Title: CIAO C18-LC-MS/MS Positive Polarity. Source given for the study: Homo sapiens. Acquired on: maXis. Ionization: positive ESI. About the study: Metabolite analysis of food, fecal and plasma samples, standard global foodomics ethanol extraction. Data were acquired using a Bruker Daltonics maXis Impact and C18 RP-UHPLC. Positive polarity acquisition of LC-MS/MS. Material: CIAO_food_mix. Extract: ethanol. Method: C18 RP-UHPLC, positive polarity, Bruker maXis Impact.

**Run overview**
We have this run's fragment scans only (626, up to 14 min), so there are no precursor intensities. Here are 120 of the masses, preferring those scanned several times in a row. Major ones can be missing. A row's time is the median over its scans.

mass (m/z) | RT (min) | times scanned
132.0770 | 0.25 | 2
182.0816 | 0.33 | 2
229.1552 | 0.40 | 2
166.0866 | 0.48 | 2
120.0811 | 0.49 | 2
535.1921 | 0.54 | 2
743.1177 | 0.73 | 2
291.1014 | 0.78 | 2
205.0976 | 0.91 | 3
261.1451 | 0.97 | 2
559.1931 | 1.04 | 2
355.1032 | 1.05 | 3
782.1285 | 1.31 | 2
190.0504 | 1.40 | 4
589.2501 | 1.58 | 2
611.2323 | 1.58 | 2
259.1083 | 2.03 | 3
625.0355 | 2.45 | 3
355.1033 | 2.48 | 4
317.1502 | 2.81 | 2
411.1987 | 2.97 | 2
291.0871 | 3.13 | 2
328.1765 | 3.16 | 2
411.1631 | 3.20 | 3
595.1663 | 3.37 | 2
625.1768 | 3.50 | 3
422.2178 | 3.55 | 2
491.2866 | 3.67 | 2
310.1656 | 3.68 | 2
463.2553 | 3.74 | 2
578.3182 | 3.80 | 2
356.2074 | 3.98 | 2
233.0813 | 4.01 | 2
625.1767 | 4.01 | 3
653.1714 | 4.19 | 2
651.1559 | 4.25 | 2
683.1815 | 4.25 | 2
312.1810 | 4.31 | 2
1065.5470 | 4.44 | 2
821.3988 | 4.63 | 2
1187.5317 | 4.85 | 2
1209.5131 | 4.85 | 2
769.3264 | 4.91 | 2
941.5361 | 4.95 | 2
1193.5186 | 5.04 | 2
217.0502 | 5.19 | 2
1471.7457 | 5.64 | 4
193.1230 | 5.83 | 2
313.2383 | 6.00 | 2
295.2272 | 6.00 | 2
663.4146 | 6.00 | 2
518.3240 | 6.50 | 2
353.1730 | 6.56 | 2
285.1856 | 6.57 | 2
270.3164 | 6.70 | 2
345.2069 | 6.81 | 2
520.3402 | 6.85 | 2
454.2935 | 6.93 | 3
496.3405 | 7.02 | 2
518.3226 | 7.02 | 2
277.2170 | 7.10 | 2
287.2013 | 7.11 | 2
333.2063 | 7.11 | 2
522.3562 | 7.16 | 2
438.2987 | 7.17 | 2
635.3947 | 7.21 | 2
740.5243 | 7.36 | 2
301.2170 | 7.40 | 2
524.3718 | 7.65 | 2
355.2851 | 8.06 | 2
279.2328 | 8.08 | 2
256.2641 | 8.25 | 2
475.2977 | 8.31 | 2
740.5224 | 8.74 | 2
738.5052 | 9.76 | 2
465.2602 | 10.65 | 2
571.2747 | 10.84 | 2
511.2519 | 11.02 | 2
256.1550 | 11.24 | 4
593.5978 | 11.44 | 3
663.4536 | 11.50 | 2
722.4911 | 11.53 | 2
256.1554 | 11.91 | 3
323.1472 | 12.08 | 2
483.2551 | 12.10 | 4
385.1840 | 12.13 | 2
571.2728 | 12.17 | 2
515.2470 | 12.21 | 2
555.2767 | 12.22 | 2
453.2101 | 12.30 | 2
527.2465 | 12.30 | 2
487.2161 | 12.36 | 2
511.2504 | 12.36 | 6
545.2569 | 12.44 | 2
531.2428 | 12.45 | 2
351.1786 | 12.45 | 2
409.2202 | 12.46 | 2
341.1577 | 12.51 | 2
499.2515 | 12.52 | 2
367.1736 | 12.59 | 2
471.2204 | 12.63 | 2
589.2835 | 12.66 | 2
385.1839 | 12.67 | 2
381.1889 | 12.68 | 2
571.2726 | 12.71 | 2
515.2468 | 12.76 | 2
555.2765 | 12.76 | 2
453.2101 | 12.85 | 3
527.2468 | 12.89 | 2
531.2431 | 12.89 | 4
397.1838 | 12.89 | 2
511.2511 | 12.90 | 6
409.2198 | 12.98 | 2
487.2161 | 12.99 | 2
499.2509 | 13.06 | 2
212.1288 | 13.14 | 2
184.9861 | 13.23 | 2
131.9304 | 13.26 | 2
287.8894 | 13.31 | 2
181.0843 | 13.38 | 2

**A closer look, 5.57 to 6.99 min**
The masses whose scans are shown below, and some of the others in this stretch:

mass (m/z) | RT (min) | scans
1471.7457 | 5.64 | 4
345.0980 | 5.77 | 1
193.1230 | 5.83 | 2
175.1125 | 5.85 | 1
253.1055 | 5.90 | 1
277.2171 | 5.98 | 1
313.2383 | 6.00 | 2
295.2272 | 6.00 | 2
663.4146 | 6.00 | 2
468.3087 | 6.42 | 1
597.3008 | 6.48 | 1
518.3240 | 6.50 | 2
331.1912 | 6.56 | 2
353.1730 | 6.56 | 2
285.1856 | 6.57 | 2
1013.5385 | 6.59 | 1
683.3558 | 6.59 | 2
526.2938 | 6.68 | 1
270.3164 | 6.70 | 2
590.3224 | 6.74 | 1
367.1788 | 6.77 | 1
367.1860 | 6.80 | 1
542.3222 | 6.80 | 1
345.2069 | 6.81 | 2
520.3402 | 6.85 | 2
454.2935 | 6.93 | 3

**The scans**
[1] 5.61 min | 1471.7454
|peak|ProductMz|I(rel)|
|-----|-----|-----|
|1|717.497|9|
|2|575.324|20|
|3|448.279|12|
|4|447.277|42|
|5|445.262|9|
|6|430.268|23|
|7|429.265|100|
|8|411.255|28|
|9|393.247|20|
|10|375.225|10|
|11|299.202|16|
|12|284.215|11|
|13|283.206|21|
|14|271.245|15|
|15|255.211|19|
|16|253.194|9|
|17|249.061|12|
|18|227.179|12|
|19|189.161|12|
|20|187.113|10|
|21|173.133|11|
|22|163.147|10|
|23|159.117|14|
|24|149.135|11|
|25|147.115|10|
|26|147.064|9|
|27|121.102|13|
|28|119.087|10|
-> By mass alone: 173.133 C13H17+, 159.117 C12H15+, 121.102 C9H13+, 119.087 C9H11+.

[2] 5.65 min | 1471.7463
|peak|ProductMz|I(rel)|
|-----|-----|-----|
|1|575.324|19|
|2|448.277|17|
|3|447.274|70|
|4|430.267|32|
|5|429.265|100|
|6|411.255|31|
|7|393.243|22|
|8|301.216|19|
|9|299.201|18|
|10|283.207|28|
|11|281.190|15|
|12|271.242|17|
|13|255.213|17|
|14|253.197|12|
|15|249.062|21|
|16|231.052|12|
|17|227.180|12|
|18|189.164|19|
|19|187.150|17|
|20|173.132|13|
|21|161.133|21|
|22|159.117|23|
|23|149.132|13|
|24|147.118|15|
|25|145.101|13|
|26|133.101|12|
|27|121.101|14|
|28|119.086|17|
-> By mass alone: 161.133 C12H17+, 147.118 C11H15+, 133.101 C10H13+, 121.101 C9H13+, 119.086 C9H11+.

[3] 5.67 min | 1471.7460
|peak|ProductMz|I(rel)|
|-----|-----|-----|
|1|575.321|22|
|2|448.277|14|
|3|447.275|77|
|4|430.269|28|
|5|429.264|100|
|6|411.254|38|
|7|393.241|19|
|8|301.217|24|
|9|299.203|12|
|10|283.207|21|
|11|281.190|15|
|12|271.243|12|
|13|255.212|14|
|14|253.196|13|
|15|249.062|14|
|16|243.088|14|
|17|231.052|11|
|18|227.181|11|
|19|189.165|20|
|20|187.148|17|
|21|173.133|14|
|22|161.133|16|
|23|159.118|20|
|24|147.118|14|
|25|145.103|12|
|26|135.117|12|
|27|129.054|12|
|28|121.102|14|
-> By mass alone: 173.133 C13H17+, 161.133 C12H17+, 159.118 C12H15+, 147.118 C11H15+, 135.117 C10H15+.

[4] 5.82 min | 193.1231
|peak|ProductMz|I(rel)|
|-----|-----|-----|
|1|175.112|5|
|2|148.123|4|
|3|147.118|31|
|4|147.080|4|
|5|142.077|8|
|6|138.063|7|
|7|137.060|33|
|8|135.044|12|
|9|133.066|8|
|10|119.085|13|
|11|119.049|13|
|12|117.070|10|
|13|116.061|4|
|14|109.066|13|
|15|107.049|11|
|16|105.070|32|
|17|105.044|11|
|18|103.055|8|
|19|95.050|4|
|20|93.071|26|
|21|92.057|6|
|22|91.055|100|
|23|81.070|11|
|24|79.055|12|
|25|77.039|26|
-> [M+H]+ of C12H16O2; best candidate, uncertain: Senkyunolide A, CCCCC1OC(=O)C2=C1CCC=C2.
Ranked candidates for C12H16O2 [M+H]+:
Senkyunolide A, CCCCC1OC(=O)C2=C1CCC=C2: 0.57
3-butan-2-yl-4,5-dihydro-3H-2-benzofuran-1-one, CCC(C)C1OC(=O)C2=C1CCC=C2: 0.05
other: 0.38
Peaks:
77.039: C6H5+ loss of C6H12O2
79.055: C6H7+ loss of C6H10O2
81.070: C6H9+ loss of C6H8O2
91.055: C7H7+ loss of C5H10O2
93.071: C7H9+ loss of C5H8O2
95.050: C6H7O+ loss of C6H10O
103.055: C8H7+ loss of C4H10O2
105.070: C8H9+ loss of C4H8O2
107.049: C7H7O+ loss of C5H10O
109.066: C7H9O+ loss of C5H8O
117.070: C9H9+ loss of C3H8O2
119.049: C8H7O+ loss of C4H10O
119.085: C9H11+ loss of C3H6O2
133.066: C9H9O+ loss of C3H8O
135.044: C8H7O2+ loss of C4H10
137.060: C8H9O2+ loss of C4H8
147.080: C10H11O+ loss of C2H6O
147.118: C11H15+ loss of CH2O2
175.112: C12H15O+ loss of H2O

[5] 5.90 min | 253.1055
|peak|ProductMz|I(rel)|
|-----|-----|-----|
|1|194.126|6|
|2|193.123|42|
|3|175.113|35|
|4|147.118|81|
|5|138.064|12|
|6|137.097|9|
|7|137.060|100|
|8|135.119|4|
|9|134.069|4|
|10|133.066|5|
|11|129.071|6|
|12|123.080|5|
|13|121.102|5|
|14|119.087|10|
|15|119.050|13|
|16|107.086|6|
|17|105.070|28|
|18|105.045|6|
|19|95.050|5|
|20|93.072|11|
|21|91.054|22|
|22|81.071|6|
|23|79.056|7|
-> By mass alone: 137.097 C9H13O+, 129.071 C10H9+, 107.086 C8H11+, 105.070 C8H9+, 105.045 C6H5N2+, 91.054 C7H7+. Commonly read as 91.054 (benzyl or tropylium), though other structures fit.

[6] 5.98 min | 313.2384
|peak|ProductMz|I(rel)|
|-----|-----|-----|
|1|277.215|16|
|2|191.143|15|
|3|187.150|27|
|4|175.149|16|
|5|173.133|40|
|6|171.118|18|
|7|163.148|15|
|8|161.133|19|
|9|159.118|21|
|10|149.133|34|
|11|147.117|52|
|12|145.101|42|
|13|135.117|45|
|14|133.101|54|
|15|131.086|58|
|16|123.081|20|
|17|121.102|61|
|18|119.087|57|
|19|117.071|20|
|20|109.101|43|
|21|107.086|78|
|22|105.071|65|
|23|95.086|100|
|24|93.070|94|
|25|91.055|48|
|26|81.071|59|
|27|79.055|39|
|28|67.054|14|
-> Ion formula C18H33O4+; adduct and structure open.
Peaks:
67.054: C5H7+
79.055: C6H7+
81.071: C6H9+
91.055: C7H7+
93.070: C7H9+
95.086: C7H11+
105.071: C8H9+
107.086: C8H11+
109.101: C8H13+
117.071: C9H9+
119.087: C9H11+
121.102: C9H13+ loss of C9H20O4
123.081: C8H11O+ loss of C10H22O3
131.086: C10H11+
133.101: C10H13+
135.117: C10H15+ loss of C8H18O4
145.101: C11H13+
147.117: C11H15+
149.133: C11H17+ loss of C7H16O4
159.118: C12H15+
161.133: C12H17+
163.148: C12H19+ loss of C6H14O4
171.118: C13H15+

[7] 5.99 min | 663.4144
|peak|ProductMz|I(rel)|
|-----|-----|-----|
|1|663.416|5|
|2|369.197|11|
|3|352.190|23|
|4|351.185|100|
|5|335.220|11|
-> Ranked ion formulas (unconfirmed): C36H60N2O7P+ 0.08.

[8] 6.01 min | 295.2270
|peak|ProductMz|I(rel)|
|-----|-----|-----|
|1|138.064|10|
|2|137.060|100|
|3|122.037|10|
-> C18H31O3+; most likely C18H30O3 as [M+H]+. No structure assigned. Class: Phenols.
Ranked candidates for C18H30O3 [M+H]+:
4-(3-hydroxyundecyl)-2-methoxyphenol, CCCCCCCCC(O)CCc1ccc(O)c(OC)c1 (in silico): 0.09
4-(11-hydroxyundecyl)-2-methoxyphenol, COc1cc(CCCCCCCCCCCO)ccc1O: 0.08
4-(5-hydroxy-3-methyldecyl)-2-methoxyphenol, CCCCCC(O)CC(C)CCc1ccc(O)c(OC)c1: 0.07
4-[(3S,5S)-3-hydroxy-5-methyldecyl]-2-methoxyphenol, CCCCCC(C)CC(O)CCc1ccc(O)c(OC)c1: 0.05
other: 0.71
Peaks:
122.037: C7H6O2+•
137.060: C8H9O2+ loss of C10H22O

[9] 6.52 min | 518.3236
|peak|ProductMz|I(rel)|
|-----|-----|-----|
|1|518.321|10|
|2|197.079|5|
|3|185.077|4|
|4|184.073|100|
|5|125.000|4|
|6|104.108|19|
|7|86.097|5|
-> LPC 18:3, C26H48NO7P, [M+H]+; lysophosphatidylcholine by its class-specific fragments.
Peaks:
86.097: C5H12N+
104.108: C5H14NO+
125.000: C2H6O4P+
184.073: C5H15NO4P+
518.321: C26H49NO7P+ (precursor)

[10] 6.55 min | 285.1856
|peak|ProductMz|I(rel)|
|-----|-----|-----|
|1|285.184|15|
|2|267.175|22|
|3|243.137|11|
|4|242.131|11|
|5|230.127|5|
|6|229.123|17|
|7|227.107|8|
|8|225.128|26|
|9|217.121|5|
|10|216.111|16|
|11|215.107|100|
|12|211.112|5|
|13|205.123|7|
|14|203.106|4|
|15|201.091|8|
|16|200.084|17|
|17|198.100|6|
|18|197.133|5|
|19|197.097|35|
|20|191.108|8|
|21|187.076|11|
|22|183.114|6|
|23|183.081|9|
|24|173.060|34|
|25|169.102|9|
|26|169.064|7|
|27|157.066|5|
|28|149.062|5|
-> Ion formula C19H25O2+; adduct and structure open.
Peaks:
157.066: C11H9O+ loss of C8H16O
169.102: C13H13+ loss of C6H12O2
173.060: C11H9O2+ loss of C8H16
183.081: C13H11O+ loss of C6H14O
187.076: C12H11O2+ loss of C7H14
191.108: C12H15O2+ loss of C7H10
197.097: C14H13O+ loss of C5H12O
197.133: C15H17+ loss of C4H8O2
200.084: C13H12O2+•
205.123: C13H17O2+ loss of C6H8
211.112: C15H15O+ loss of C4H10O
215.107: C14H15O2+ loss of C5H10
225.128: C16H17O+ loss of C3H8O
227.107: C15H15O2+ loss of C4H10
229.123: C15H17O2+ loss of C4H8
242.131: C16H18O2+•
267.175: C19H23O+ loss of H2O
285.184: C19H25O2+ (precursor)

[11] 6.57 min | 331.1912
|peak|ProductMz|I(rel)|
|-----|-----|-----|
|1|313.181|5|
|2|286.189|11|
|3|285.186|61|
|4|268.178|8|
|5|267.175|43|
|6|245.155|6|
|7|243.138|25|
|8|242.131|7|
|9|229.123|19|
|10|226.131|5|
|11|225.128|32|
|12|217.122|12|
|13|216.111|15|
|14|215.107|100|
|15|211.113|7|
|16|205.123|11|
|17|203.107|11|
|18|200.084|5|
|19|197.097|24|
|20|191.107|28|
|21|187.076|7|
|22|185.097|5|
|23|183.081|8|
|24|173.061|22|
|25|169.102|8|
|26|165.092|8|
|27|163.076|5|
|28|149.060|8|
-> [M+H]+, C20H26O4, CC(C)c1cc2c(c(O)c1O)C13CCCC(C)(C)C1CC2OC3=O, carnosol [level 2] Regioisomers cannot be ruled out by MS2. Class: Lipids and lipid-like molecules / Prenol lipids.
Peaks:
149.060: C9H9O2+ loss of C11H18O2
165.092: C10H13O2+ loss of C10H14O2
169.102: C13H13+ loss of C7H14O4
173.061: C11H9O2+ loss of C9H18O2
183.081: C13H11O+ loss of C7H16O3
187.076: C12H11O2+ loss of C8H16O2
191.107: C12H15O2+ loss of C8H12O2
197.097: C14H13O+ loss of C6H14O3
203.107: C13H15O2+ loss of C7H12O2
205.123: C13H17O2+ loss of C7H10O2
211.113: C15H15O+ loss of C5H12O3
215.107: C14H15O2+ loss of C6H12O2
225.128: C16H17O+ loss of C4H10O3
229.123: C15H17O2+ loss of C5H10O2
243.138: C16H19O2+ loss of C4H8O2
245.155: C16H21O2+ loss of C4H6O2
267.175: C19H23O+ loss of CH2O2 + H2O
285.186: C19H25O2+ loss of CH2O2
313.181: C20H25O3+ loss of H2O

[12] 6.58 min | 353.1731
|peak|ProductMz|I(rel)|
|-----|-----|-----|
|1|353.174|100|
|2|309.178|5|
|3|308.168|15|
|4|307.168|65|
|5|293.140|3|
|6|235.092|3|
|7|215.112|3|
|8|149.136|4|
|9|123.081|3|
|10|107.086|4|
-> Comes out with scan 11, and together they fit one molecule, C20H26O4, as [M+H]+ there and [M+Na]+ here. That would make the ion C20H26NaO4+.
Peaks:
107.086: C8H11+
123.081: C8H11O+
307.168: C19H24NaO2+ loss of CH2O2
353.174: C20H26NaO4+ (precursor)

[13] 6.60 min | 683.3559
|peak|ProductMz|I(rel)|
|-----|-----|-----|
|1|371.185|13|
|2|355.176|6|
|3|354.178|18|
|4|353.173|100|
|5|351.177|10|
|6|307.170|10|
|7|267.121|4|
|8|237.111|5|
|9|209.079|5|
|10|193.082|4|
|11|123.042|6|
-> Appears at about the same time as scan 11, and the two masses fit one molecule, C20H26O4, as [M+H]+ there and [2M+Na]+ here. So this ion is probably C40H52NaO8+.
Peaks:
123.042: C5H8NaO2+
209.079: C9H14NaO4+
237.111: C11H18NaO4+
267.121: C12H20NaO5+
307.170: C21H23O2+
351.177: C26H23O+
353.173: C20H26NaO4+
371.185: C20H28NaO5+

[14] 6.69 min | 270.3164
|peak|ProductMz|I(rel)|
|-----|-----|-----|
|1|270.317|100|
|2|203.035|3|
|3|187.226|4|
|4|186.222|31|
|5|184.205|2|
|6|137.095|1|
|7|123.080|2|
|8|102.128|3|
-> Ion formula C18H40N+; adduct and structure open. A better scan would help confirm this.
Peaks:
102.128: C6H16N+ loss of C12H24
186.222: C12H28N+ loss of C6H12
270.317: C18H40N+ (precursor)

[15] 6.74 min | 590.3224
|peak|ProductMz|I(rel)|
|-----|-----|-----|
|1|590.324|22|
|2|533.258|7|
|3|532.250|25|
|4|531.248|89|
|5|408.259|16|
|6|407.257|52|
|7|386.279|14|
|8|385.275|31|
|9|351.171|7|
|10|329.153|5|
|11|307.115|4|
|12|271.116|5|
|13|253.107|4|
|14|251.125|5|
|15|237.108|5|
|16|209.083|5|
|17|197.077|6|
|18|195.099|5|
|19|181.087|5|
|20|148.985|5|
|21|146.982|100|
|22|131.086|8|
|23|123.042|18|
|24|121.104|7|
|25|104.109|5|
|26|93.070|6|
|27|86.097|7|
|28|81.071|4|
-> Tentatively the lipid LPC 22:6 (C30H50NO7P, [M+Na]+).
Peaks:
81.071: C6H9+
86.097: C5H12N+
93.070: C7H9+
123.042: C5H8NaO2+
131.086: C10H11+
146.982: C2H5NaO4P+
181.087: C10H13O3+
195.099: C9H16NaO3+
329.153: C16H26O5P+
351.171: C17H29NaO4P+
385.275: C25H37O3+
531.248: C27H41NaO7P+ loss of C3H9N
590.324: C30H50NNaO7P+ (precursor)

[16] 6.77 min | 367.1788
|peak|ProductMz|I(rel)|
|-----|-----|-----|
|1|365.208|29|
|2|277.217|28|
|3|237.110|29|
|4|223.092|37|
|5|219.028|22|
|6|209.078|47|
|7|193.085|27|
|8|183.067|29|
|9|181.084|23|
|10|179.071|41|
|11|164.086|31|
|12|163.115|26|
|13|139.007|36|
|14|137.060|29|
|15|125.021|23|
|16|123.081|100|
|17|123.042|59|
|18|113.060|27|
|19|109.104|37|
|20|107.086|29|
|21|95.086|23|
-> By mass alone: 123.081 C8H11O+, 107.086 C8H11+, 95.086 C7H11+.

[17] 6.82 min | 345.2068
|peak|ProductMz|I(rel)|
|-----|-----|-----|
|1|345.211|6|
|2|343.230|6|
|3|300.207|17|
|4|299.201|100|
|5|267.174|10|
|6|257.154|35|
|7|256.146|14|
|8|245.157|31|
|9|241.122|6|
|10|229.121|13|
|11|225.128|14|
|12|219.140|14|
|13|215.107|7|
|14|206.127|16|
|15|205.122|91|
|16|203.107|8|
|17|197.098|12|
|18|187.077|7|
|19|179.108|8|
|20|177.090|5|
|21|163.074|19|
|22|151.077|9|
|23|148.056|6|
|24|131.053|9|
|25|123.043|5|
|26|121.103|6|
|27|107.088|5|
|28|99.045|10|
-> C21H29O4+; most likely C21H28O4 as [M+H]+. No structure assigned.

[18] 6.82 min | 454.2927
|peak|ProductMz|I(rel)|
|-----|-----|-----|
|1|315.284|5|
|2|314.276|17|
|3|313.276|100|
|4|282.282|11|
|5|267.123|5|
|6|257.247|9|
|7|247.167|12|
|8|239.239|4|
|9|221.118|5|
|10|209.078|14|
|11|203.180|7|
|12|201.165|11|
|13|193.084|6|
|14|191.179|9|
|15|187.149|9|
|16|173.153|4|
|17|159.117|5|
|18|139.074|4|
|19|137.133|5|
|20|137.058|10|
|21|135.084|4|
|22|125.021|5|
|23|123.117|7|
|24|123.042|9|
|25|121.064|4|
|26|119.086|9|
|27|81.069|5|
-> LPE 16:0, C21H44NO7P, [M+H]+; lysophosphatidylethanolamine by its class-specific fragments.
Peaks:
119.086: C9H11+
121.064: C8H9O+
123.117: C9H15+
137.133: C10H17+
159.117: C12H15+
187.149: C14H19+
201.165: C15H21+
203.180: C15H23+
221.118: C13H17O3+
239.239: C16H31O+
313.276: C19H37O3+ loss of C2H8NO4P

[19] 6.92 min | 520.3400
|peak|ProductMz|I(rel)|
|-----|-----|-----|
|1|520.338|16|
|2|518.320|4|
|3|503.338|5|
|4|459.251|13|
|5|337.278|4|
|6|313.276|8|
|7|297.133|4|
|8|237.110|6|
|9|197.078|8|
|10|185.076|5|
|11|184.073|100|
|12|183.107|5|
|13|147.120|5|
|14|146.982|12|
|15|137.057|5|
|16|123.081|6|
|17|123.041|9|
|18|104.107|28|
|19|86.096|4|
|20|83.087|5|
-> Tentatively the lipid LPC 18:2 (C26H50NO7P, [M+H]+).
Peaks:
83.087: C6H11+
86.096: C5H12N+
104.107: C5H14NO+
123.081: C8H11O+
184.073: C5H15NO4P+
313.276: C19H37O3+
520.338: C26H51NO7P+ (precursor)

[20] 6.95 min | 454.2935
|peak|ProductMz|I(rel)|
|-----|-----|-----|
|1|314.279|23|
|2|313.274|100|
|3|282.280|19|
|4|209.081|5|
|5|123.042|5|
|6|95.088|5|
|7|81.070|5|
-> Lipid: LPE 16:0 (C21H44NO7P, [M+H]+).
Peaks:
81.070: C6H9+
209.081: C11H13O4+
282.280: C18H36NO+ loss of C3H9O6P
313.274: C19H37O3+ loss of C2H8NO4P

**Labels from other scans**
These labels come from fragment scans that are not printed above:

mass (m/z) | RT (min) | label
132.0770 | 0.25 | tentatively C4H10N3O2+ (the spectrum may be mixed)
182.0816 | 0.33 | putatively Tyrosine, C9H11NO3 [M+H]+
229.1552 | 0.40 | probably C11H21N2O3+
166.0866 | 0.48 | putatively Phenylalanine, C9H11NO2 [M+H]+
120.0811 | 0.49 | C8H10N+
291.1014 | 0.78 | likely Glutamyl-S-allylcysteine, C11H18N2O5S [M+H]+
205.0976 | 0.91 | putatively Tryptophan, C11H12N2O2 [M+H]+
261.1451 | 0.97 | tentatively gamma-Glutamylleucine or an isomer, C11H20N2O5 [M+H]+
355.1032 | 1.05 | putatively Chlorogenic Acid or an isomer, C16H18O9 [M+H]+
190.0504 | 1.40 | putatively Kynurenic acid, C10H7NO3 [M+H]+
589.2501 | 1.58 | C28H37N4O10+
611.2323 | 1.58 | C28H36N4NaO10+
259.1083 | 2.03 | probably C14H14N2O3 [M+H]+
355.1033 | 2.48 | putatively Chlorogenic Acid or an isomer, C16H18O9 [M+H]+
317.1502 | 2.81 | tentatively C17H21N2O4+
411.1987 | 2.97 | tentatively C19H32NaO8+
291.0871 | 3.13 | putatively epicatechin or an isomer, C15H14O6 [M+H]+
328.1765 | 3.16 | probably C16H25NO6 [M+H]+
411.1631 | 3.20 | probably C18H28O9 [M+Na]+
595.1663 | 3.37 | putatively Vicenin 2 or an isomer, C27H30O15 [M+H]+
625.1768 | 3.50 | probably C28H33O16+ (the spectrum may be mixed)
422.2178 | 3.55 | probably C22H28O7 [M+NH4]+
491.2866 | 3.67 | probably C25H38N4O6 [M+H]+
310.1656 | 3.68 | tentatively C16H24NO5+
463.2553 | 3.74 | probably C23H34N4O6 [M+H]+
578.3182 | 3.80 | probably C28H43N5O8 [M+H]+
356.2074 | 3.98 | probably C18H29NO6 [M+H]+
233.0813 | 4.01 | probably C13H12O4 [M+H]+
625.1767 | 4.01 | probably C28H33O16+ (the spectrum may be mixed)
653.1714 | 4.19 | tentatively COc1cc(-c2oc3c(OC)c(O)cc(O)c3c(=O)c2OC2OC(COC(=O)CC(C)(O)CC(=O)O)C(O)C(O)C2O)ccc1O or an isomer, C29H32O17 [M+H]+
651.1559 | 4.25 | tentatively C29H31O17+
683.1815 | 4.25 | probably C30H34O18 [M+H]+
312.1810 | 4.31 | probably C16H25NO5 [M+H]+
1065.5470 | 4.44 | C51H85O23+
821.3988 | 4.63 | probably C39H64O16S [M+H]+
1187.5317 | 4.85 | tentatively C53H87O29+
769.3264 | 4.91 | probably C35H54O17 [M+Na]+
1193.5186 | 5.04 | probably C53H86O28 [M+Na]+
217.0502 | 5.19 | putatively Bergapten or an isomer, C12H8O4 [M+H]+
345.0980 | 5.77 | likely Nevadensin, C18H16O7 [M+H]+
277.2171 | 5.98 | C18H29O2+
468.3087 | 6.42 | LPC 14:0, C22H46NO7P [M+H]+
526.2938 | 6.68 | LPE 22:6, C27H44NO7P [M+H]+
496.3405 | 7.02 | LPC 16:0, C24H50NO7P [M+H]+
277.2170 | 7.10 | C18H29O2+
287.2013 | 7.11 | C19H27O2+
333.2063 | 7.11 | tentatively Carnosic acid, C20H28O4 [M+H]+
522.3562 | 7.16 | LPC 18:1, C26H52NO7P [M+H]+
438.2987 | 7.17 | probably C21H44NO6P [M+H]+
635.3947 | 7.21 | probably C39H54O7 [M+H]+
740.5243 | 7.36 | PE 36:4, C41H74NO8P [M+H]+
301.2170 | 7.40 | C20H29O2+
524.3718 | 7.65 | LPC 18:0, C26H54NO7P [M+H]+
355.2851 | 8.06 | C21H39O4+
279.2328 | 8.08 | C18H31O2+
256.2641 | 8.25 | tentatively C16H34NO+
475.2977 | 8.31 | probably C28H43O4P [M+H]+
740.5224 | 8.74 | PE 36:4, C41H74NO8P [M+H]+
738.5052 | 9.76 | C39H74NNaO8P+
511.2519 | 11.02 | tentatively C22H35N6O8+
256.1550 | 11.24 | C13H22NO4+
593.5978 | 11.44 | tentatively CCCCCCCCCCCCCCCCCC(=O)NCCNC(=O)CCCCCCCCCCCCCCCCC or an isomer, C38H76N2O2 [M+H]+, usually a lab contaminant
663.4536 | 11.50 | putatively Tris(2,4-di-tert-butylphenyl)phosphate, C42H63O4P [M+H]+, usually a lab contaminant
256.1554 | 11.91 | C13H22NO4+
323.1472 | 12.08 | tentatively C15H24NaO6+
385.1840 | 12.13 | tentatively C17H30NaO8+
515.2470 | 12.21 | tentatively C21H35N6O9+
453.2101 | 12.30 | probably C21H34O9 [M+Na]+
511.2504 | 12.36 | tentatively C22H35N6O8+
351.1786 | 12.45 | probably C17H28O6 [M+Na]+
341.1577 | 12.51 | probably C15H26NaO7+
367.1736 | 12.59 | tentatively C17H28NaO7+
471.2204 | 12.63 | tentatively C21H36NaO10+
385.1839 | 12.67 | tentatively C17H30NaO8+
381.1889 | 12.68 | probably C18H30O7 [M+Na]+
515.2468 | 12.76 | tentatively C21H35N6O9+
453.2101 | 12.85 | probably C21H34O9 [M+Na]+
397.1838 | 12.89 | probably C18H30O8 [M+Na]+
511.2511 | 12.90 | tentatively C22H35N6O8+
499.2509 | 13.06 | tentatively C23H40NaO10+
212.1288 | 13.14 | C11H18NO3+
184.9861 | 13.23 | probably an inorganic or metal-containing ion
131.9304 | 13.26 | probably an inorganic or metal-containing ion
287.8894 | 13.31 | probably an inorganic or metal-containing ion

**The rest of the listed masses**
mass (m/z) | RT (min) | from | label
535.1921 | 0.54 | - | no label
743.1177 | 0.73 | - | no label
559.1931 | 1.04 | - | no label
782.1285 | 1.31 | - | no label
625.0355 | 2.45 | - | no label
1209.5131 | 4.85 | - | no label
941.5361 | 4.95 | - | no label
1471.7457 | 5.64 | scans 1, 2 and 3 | no label
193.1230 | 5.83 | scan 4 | tentatively Senkyunolide A, C12H16O2 [M+H]+
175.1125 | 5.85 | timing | probably [M+H-H2O]+ of the molecule that gives 193.1230 (tentatively Senkyunolide A)
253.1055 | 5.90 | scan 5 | no label
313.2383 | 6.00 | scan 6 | C18H33O4+
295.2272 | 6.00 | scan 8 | probably C18H30O3 [M+H]+
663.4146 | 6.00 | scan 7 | no label
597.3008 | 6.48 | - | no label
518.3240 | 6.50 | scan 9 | LPC 18:3, C26H48NO7P [M+H]+
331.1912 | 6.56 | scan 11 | putatively carnosol, C20H26O4 [M+H]+
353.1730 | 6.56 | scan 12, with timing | probably [M+Na]+ of the molecule that gives 331.1912 (putatively carnosol)
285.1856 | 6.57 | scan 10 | C19H25O2+
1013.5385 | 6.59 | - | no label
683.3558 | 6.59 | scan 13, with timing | probably [2M+Na]+ of the molecule that gives 331.1912 (putatively carnosol)
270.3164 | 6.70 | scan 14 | probably C18H40N+
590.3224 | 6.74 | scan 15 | tentatively LPC 22:6, C30H50NO7P [M+Na]+
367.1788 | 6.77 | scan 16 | no label
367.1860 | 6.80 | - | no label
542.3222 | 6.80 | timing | probably [M+Na]+ of the molecule that gives 520.3402 (tentatively LPC 18:2)
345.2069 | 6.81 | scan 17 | probably C21H28O4 [M+H]+
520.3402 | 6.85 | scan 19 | tentatively LPC 18:2, C26H50NO7P [M+H]+
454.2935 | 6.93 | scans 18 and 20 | LPE 16:0, C21H44NO7P [M+H]+
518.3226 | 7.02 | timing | probably [M+Na]+ of the molecule that gives 496.3405 (LPC 16:0)
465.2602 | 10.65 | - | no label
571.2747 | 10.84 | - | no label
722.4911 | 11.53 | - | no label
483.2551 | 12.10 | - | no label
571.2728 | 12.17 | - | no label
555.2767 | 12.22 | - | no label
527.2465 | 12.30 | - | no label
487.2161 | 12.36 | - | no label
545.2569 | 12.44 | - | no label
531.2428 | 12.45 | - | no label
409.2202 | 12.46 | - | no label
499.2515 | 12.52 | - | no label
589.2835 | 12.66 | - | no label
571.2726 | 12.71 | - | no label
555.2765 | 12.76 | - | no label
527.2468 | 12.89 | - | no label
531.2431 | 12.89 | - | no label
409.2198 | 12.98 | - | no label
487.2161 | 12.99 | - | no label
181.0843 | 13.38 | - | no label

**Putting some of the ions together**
- At 5.83 min, 2 masses probably come from one molecule, tentatively Senkyunolide A (C12H16O2): 193.1230 [M+H]+ and 175.1125 [M+H-H2O]+.
- At 6.56 min, 3 masses probably come from one molecule, putatively carnosol (C20H26O4): 331.1912 [M+H]+, 353.1730 [M+Na]+ and 683.3558 [2M+Na]+.
- At 6.85 min, 2 masses probably come from one molecule, tentatively LPC 18:2 (C26H50NO7P): 520.3402 [M+H]+ and 542.3222 [M+Na]+.
- At 7.02 min, 2 masses probably come from one molecule, LPC 16:0 (C24H50NO7P): 496.3405 [M+H]+ and 518.3226 [M+Na]+.